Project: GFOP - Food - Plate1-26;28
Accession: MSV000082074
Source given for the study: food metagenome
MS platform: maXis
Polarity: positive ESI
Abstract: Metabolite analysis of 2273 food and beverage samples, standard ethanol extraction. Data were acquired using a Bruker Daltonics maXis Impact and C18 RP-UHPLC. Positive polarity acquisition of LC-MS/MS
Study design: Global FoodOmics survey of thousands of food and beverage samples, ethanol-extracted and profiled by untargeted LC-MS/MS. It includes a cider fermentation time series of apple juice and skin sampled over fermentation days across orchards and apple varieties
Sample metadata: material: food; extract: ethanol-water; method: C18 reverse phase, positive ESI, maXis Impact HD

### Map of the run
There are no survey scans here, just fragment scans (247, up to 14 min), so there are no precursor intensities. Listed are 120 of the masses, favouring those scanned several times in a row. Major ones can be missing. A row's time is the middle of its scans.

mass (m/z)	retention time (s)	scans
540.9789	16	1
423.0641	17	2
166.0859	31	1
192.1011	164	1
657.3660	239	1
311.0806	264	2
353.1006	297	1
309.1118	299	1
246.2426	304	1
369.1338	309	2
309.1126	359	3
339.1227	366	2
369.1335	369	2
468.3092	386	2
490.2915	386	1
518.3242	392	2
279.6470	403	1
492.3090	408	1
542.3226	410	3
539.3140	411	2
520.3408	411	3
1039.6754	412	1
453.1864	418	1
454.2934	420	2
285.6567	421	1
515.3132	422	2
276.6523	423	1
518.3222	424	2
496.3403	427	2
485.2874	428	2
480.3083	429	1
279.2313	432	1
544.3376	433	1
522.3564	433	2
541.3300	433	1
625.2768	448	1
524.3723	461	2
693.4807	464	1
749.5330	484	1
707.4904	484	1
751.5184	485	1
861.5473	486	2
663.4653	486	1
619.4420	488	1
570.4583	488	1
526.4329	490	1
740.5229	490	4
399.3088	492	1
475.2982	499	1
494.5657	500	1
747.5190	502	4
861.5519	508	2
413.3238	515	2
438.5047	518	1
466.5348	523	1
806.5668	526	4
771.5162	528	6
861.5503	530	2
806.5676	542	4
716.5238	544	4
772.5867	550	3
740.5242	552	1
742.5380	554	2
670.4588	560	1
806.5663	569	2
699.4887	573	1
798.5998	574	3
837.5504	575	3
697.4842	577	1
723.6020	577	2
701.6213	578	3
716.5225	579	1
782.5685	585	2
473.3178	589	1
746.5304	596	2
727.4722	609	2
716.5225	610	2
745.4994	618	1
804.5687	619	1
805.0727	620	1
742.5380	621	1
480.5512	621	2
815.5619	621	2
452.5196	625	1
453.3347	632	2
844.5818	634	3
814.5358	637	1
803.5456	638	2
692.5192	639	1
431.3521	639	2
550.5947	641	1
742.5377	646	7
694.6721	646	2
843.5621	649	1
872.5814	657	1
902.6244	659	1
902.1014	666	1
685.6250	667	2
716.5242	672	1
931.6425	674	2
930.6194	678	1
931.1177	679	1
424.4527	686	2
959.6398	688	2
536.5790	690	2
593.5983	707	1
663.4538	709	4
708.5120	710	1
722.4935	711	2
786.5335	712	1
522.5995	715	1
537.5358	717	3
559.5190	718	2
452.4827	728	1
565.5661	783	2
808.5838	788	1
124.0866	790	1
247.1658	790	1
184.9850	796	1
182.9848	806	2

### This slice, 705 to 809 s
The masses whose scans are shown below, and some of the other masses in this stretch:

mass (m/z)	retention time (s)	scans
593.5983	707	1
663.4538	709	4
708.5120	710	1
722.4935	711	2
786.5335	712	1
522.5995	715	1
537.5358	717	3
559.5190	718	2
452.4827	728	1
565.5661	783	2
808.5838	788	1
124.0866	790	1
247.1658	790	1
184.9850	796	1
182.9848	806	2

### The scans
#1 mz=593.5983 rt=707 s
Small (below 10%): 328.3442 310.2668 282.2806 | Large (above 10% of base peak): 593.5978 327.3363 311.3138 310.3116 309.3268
[M+H]+ of C38H76N2O2; probably CCCCCCCCCCCCCCCCCC(=O)NCCNC(=O)CCCCCCCCCCCCCCCCC or a near isomer. Confidence 0.75. Likely class: Fatty Acyls.
Assigned peaks: 282.2806 = C18H36NO+; 309.3268 = C20H41N2+; 310.3116 = C20H40NO+; 327.3363 = C20H43N2O+; 593.5978 = C38H77N2O2+ precursor

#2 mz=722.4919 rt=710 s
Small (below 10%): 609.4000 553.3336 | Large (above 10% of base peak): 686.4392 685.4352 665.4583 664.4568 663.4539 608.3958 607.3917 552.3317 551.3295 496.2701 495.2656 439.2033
Unassigned.

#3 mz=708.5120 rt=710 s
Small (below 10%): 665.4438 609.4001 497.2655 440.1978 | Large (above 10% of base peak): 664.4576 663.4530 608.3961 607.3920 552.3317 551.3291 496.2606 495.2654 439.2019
Losses from the precursor: C2H7N to 663.4530. Formula candidates: C37H76NO7P2+, score 0.12.

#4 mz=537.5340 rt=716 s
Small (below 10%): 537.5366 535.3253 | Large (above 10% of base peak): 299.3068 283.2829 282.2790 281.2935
Tentatively N-[2-(hexadecanoylamino)ethyl]hexadecanamide, CCCCCCCCCCCCCCCC(=O)NCCNC(=O)CCCCCCCCCCCCCCC or a related isomer (C34H68N2O2, [M+H]+). This scan alone may not settle the call. Confidence 0.56.
Assigned peaks: 282.2790 = C18H36NO+; 299.3068 = C18H39N2O+; 537.5366 = C34H69N2O2+ precursor

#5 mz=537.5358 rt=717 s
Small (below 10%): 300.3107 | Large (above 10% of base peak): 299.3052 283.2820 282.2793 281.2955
Tentatively N-[2-(hexadecanoylamino)ethyl]hexadecanamide, CCCCCCCCCCCCCCCC(=O)NCCNC(=O)CCCCCCCCCCCCCCC or a related isomer (C34H68N2O2, [M+H]+). Confidence 0.68. Likely class: Fatty Acyls.
Assigned peaks: 281.2955 = C18H37N2+; 282.2793 = C18H36NO+; 299.3052 = C18H39N2O+

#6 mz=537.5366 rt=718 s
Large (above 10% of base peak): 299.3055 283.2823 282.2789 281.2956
Tentatively N-[2-(hexadecanoylamino)ethyl]hexadecanamide, CCCCCCCCCCCCCCCC(=O)NCCNC(=O)CCCCCCCCCCCCCCC or a related isomer (C34H68N2O2, [M+H]+). Confidence 0.68. Likely class: Fatty Acyls.
Assigned peaks: 281.2956 = C18H37N2+; 282.2789 = C18H36NO+; 299.3055 = C18H39N2O+

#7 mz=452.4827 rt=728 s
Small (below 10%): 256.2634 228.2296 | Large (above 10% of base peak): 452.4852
The ion is C30H62NO+. This scan alone may not settle the call.

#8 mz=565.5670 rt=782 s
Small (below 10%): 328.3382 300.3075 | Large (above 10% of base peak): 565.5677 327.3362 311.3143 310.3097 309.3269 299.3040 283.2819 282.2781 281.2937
Tentative composition C36H73N2O2+. This spectrum alone may not be enough to confirm it. Confidence 0.83.
Chance of each structure for C36H72N2O2 [M+H]+: N-[2-(hexadecanoylamino)ethyl]octadecanamide, CCCCCCCCCCCCCCCCCC(=O)NCCNC(=O)CCCCCCCCCCCCCCC 11%; CCCCCCCCCCCCCCCC(=O)NCCN(CC)C(=O)CCCCCCCCCCCCCCC (in silico) 5%; something else 84%
Assigned peaks: 282.2781 = C18H36NO+; 309.3269 = C20H41N2+; 310.3097 = C20H40NO+; 327.3362 = C20H43N2O+; 565.5677 = C36H73N2O2+ precursor

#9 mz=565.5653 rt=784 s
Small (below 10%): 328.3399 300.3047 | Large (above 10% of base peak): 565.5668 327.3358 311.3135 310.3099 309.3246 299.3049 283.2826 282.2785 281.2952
Tentatively N-[2-(hexadecanoylamino)ethyl]octadecanamide, CCCCCCCCCCCCCCCCCC(=O)NCCNC(=O)CCCCCCCCCCCCCCC or a related isomer (C36H72N2O2, [M+H]+). Confidence 0.64. Likely class: Fatty Acyls.
Assigned peaks: 281.2952 = C18H37N2+; 282.2785 = C18H36NO+; 299.3049 = C18H39N2O+; 310.3099 = C20H40NO+; 327.3358 = C20H43N2O+; 565.5668 = C36H73N2O2+ precursor

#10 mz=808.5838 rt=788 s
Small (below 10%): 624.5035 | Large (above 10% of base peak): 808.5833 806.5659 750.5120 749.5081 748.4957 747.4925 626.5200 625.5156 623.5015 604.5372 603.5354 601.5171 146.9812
Tentative composition C44H84NNaO8P+. Confidence 0.52. Likely class: Glycerophospholipids.
Assigned peaks: 146.9812 = C2H5NaO4P+; 749.5081 = C41H75NaO8P+ loss of C3H9N; 808.5833 = C44H84NNaO8P+ precursor

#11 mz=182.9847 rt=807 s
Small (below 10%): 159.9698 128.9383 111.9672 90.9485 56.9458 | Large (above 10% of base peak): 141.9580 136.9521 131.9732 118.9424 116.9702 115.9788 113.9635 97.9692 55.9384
Likely inorganic or metal-containing ion. Confidence 0.80.

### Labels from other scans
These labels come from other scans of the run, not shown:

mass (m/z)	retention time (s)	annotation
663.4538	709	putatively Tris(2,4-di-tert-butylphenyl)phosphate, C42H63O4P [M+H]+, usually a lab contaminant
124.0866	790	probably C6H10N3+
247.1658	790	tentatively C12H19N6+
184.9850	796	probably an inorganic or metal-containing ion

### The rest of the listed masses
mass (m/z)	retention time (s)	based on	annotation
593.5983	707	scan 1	likely CCCCCCCCCCCCCCCCCC(=O)NCCNC(=O)CCCCCCCCCCCCCCCCC or an isomer, C38H76N2O2 [M+H]+, usually a lab contaminant
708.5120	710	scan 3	not assigned
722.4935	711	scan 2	not assigned
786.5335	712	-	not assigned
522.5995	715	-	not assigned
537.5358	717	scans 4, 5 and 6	tentatively N-[2-(hexadecanoylamino)ethyl]hexadecanamide or an isomer, C34H68N2O2 [M+H]+, usually a lab contaminant
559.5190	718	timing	probably [M+Na]+ of the molecule that gives 537.5358 (tentatively N-[2-(hexadecanoylamino)ethyl]hexadecanamide or an isomer), usually a lab contaminant
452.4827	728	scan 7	probably C30H62NO+
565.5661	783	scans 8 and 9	tentatively N-[2-(hexadecanoylamino)ethyl]octadecanamide or an isomer, C36H72N2O2 [M+H]+, usually a lab contaminant
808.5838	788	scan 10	tentatively C44H84NNaO8P+
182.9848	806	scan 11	probably an inorganic or metal-containing ion

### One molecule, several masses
- At 717 s, 2 masses probably come from one molecule, tentatively N-[2-(hexadecanoylamino)ethyl]hexadecanamide or an isomer (C34H68N2O2), usually a lab contaminant: 537.5358 [M+H]+ and 559.5190 [M+Na]+.